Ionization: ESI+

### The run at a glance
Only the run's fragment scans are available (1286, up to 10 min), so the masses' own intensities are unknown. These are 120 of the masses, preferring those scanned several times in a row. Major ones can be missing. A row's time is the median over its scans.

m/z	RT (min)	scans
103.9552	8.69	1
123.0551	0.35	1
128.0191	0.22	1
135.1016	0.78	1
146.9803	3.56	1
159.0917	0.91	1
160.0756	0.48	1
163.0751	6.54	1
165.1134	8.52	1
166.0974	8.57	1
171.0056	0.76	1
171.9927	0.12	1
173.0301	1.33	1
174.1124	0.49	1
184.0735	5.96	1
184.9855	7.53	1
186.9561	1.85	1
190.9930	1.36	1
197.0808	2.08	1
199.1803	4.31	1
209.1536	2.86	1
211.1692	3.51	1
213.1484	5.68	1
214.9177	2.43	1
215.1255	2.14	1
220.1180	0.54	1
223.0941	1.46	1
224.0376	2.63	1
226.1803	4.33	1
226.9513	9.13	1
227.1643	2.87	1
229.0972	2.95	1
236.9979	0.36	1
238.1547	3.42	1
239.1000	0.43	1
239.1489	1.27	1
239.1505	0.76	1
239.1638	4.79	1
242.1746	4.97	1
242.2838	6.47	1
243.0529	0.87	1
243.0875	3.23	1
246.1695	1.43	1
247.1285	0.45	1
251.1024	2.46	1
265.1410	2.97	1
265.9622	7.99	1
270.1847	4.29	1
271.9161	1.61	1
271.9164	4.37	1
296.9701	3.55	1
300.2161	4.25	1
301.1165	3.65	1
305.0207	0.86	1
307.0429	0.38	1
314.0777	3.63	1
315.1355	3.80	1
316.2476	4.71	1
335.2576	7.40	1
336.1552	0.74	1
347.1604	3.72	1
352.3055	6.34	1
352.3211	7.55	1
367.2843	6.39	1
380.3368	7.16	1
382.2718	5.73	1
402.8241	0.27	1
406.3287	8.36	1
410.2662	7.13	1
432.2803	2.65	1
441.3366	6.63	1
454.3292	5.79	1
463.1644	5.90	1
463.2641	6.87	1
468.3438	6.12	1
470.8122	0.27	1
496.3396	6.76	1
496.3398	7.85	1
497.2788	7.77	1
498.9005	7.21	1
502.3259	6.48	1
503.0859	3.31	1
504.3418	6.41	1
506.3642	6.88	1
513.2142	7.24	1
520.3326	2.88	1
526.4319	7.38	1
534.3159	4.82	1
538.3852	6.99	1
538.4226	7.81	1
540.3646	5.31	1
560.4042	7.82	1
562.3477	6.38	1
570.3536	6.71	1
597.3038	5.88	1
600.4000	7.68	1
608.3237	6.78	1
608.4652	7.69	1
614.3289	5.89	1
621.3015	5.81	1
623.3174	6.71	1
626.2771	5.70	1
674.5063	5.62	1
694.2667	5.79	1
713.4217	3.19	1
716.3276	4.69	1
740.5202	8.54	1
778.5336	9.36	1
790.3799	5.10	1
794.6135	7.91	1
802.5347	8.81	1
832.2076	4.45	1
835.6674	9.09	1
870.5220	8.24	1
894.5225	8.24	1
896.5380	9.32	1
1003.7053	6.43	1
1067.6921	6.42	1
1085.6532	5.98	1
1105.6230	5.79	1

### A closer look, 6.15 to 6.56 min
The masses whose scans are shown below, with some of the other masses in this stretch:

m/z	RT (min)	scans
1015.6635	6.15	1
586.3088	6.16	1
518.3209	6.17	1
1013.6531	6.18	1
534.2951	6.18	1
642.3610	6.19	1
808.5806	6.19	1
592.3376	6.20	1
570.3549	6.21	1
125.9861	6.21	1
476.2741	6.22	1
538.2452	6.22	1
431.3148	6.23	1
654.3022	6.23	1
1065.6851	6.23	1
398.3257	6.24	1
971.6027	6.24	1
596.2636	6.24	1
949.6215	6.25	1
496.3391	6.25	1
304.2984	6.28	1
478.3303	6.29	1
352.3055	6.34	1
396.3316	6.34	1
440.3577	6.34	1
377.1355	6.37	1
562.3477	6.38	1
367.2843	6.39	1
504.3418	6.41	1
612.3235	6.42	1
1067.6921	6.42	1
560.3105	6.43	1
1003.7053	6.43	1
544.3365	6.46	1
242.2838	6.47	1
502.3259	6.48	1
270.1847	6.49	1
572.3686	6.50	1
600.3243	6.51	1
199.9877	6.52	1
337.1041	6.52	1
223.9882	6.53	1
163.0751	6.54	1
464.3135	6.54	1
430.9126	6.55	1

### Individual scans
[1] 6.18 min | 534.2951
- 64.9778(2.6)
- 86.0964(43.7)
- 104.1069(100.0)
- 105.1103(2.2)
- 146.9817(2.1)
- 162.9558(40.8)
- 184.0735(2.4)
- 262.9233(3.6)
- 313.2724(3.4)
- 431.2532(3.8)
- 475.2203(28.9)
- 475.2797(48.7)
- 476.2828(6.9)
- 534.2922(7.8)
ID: Tentatively the lipid LPC 16:0 (C24H50NO7P, [M+K]+).
Fragment ions: 86.0964 = C5H12N+; 104.1069 = C5H14NO+; 162.9558 = C2H5KO4P+; 475.2203 = C21H41KO7P+ (C3H9N lost); 534.2922 = C24H50KNO7P+ (precursor)

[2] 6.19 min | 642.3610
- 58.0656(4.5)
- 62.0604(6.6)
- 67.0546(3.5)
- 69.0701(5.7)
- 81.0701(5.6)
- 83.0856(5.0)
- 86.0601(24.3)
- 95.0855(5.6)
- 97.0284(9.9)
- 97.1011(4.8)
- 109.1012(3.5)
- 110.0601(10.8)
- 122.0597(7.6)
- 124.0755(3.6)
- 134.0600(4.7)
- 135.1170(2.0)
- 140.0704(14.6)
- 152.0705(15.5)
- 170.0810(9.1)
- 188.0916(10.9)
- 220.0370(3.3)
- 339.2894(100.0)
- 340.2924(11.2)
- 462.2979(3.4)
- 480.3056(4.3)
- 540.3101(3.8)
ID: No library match. No confident formula. Small ions: 170.0810 C8H12NO3+, 152.0705 C8H10NO2+, 140.0704 C7H10NO2+, 122.0597 C7H8NO+, 110.0601 C6H8NO+, 97.0284 C5H5O2+, 95.0855 C7H11+, 86.0601 C4H8NO+, 83.0856 C6H11+, 81.0701 C6H9+, 69.0701 C5H9+, 62.0604 C2H8NO+.

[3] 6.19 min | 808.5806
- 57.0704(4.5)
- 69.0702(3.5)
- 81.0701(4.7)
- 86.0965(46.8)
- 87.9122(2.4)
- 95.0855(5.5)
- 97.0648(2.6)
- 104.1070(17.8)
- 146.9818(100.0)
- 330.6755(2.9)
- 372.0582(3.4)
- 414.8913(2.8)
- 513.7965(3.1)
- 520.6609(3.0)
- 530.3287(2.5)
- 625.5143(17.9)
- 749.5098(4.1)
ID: C44H84NNaO8P+; most likely C44H84NO8P as [M+Na]+. No structure assigned. Class: Glycerophospholipids.
Fragment ions: 57.0704 = C4H9+; 81.0701 = C6H9+; 86.0965 = C5H12N+; 95.0855 = C7H11+; 104.1070 = C5H14NO+; 146.9818 = C2H5NaO4P+; 749.5098 = C41H75NaO8P+ (C3H9N lost)

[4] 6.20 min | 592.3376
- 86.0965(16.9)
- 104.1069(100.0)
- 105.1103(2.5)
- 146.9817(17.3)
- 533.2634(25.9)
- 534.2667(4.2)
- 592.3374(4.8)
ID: Tentatively the lipid LPC 22:5 (C30H52NO7P, [M+Na]+).
Fragment ions: 86.0965 = C5H12N+; 104.1069 = C5H14NO+; 146.9817 = C2H5NaO4P+; 533.2634 = C27H43NaO7P+ (C3H9N lost); 592.3374 = C30H52NNaO7P+ (precursor)

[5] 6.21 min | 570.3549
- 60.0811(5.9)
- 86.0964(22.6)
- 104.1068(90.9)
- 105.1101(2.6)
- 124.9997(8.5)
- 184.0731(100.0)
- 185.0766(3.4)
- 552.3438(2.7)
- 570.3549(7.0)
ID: Comes out with scan 4, and together they fit one molecule, C30H52NO7P, as [M+Na]+ there and [M+H]+ here. lysophosphatidylcholine; LPC 22:5; C30H52NO7P; [M+H]+.
Fragment ions: 60.0811 = C3H10N+; 86.0964 = C5H12N+; 104.1068 = C5H14NO+; 124.9997 = C2H6O4P+; 184.0731 = C5H15NO4P+; 570.3549 = C30H53NO7P+ (precursor)

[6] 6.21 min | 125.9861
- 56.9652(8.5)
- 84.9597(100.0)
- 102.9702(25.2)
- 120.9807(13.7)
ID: Likely calcium adduct ion: CaC3H4NO2+.

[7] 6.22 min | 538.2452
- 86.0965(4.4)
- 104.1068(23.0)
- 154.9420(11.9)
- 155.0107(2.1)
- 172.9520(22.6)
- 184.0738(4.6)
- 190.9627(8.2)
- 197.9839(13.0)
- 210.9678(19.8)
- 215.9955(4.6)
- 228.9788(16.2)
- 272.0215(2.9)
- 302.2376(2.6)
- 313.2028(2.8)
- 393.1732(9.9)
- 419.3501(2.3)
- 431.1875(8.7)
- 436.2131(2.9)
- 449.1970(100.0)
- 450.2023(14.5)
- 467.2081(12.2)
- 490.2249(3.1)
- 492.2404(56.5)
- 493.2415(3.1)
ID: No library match. No confident formula. Neutral losses: CH2O2 to 492.2404. Small ions: 104.1068 C5H14NO+.

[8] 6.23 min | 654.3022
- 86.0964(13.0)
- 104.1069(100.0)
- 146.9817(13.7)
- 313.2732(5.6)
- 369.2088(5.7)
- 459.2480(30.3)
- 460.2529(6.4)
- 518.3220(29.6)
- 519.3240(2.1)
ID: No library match. No confident formula. Small ions: 104.1069 C5H14NO+, 86.0964 C5H12N+.

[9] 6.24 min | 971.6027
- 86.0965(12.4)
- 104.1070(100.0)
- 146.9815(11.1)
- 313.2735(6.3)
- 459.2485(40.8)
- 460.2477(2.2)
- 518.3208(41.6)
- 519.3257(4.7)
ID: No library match. No confident formula. Small ions: 104.1070 C5H14NO+, 86.0965 C5H12N+.

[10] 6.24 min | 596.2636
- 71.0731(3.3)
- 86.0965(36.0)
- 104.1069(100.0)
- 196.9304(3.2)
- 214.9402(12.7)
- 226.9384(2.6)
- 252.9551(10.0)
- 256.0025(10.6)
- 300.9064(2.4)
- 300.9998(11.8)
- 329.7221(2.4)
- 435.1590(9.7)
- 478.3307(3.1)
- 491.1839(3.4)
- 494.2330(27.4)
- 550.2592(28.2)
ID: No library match. No confident formula. Neutral losses: CH2O2 to 550.2592. Small ions: 104.1069 C5H14NO+, 86.0965 C5H12N+.

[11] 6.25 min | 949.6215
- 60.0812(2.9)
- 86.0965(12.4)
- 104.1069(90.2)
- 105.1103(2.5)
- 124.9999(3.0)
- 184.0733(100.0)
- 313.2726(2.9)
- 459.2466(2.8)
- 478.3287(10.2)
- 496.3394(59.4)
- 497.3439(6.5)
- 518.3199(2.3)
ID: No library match. No confident formula. Small ions: 104.1069 C5H14NO+, 86.0965 C5H12N+.

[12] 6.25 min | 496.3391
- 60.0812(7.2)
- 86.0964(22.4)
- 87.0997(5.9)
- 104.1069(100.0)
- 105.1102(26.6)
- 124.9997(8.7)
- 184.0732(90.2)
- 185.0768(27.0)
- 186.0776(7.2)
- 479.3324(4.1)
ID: Comes out with scan 1, and the two masses fit one molecule, C24H50NO7P, as [M+K]+ there and [M+H]+ here. Level 3: LPC 16:0 | C24H50NO7P | [M+H]+.
Fragment ions: 60.0812 = C3H10N+; 86.0964 = C5H12N+; 104.1069 = C5H14NO+; 124.9997 = C2H6O4P+; 184.0732 = C5H15NO4P+

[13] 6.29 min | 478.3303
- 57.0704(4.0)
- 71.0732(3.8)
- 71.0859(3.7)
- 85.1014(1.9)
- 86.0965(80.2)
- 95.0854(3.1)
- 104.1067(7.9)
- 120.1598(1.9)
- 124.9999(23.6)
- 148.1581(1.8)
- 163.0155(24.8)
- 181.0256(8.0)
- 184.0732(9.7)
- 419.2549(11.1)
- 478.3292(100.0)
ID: Likely the lipid LPC 16:0 (C24H50NO7P, [M+H-H2O]+).
Fragment ions: 57.0704 = C4H9+; 71.0859 = C5H11+; 86.0965 = C5H12N+; 104.1067 = C5H14NO+; 124.9999 = C2H6O4P+; 163.0155 = C5H8O4P+; 181.0256 = C5H10O5P+; 184.0732 = C5H15NO4P+; 419.2549 = C21H40O6P+ (C3H9N lost); 478.3292 = C24H49NO6P+ (precursor)

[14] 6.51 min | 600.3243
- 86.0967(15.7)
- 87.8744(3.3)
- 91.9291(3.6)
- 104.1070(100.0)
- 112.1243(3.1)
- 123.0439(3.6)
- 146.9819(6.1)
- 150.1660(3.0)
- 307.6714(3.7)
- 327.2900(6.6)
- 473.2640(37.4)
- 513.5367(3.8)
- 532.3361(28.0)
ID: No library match. No confident formula. Small ions: 104.1070 C5H14NO+, 86.0967 C5H12N+.

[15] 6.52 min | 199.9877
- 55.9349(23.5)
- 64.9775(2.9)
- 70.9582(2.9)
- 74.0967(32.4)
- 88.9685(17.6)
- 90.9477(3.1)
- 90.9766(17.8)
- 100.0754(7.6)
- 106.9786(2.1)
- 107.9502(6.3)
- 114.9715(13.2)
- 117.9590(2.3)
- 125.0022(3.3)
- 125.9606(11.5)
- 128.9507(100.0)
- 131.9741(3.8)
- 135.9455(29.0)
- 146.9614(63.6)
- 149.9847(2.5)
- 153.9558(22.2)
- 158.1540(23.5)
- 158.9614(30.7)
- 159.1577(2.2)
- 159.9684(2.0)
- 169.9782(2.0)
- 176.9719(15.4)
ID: Reads as inorganic or metal-containing ion.

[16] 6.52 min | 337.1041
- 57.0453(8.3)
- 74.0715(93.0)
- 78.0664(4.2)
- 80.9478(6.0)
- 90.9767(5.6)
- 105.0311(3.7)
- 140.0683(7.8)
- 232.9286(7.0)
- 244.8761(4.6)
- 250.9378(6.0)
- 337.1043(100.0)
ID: Ion formula probably C18H18NaO5+. Another ion of the same compound would help confirm this.

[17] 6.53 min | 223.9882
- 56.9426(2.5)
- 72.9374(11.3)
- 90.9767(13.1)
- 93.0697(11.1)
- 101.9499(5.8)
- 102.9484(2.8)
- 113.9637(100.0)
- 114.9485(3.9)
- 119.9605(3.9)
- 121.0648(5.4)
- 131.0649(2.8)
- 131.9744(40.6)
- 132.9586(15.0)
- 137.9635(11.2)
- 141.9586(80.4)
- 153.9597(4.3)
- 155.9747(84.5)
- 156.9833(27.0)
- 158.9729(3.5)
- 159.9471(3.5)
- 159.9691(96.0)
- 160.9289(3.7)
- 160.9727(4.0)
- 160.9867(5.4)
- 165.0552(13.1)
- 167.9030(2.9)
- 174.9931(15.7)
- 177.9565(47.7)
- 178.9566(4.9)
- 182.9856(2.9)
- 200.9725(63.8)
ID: Reads as inorganic or metal-containing ion.

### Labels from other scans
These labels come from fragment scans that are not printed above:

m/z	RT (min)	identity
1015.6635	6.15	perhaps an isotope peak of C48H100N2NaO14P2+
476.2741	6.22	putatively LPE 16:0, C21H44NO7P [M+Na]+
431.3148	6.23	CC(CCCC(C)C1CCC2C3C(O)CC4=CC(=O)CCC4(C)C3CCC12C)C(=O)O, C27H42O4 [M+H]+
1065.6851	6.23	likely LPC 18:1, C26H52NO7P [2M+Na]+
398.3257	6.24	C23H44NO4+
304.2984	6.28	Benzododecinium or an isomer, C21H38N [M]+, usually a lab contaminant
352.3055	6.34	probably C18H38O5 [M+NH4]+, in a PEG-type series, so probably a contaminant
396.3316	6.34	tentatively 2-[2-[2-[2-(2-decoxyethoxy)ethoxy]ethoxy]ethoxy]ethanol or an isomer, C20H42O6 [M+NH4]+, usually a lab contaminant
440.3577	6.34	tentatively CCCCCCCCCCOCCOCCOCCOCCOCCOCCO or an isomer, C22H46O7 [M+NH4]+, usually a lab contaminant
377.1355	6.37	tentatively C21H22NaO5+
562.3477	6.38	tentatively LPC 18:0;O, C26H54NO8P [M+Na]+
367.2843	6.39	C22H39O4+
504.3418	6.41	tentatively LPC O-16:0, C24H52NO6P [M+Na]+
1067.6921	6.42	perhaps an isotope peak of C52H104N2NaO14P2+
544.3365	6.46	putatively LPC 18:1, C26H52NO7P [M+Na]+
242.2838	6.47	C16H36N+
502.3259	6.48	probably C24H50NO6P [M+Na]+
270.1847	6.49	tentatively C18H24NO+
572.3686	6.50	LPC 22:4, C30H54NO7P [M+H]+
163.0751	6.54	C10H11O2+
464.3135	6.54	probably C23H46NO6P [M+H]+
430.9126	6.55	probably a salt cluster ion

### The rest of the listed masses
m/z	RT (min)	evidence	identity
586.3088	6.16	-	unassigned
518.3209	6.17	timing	probably [M+Na]+ of the molecule that gives 496.3391 (LPC 16:0)
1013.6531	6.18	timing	probably [2M+Na]+ of the molecule that gives 496.3391 (LPC 16:0)
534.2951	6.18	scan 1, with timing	probably [M+K]+ of the molecule that gives 496.3391 (LPC 16:0)
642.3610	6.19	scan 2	unassigned
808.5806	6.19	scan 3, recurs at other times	probably C44H84NO8P [M+Na]+ (perhaps background, or a peak's tail)
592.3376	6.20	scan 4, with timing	probably [M+Na]+ of the molecule that gives 570.3549 (LPC 22:5)
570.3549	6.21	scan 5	LPC 22:5, C30H52NO7P [M+H]+
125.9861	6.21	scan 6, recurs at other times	probably a calcium adduct ion (perhaps background, or a peak's tail)
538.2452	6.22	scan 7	unassigned
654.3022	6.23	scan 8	unassigned
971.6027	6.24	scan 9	unassigned
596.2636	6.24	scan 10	unassigned
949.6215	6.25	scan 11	unassigned
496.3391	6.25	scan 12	LPC 16:0, C24H50NO7P [M+H]+
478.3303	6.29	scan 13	likely LPC 16:0, C24H50NO7P [M+H-H2O]+
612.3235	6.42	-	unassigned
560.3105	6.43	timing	probably [M+K]+ of the molecule that gives 544.3365 (putatively LPC 18:1)
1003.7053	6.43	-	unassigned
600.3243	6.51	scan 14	unassigned
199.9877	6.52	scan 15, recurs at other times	probably an inorganic or metal-containing ion (perhaps background, or a peak's tail)
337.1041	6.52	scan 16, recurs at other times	tentatively C18H18NaO5+ (perhaps background, or a peak's tail)
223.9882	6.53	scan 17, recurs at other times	probably an inorganic or metal-containing ion (perhaps background, or a peak's tail)

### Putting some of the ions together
- At 6.21 min, 2 masses probably come from one molecule, LPC 22:5 (C30H52NO7P): 570.3549 [M+H]+ and 592.3376 [M+Na]+.
- At 6.25 min, 4 masses probably come from one molecule, LPC 16:0 (C24H50NO7P): 496.3391 [M+H]+, 518.3209 [M+Na]+, 534.2951 [M+K]+ and 1013.6531 [2M+Na]+.
- At 6.46 min, 2 masses probably come from one molecule, putatively LPC 18:1 (C26H52NO7P): 544.3365 [M+Na]+ and 560.3105 [M+K]+.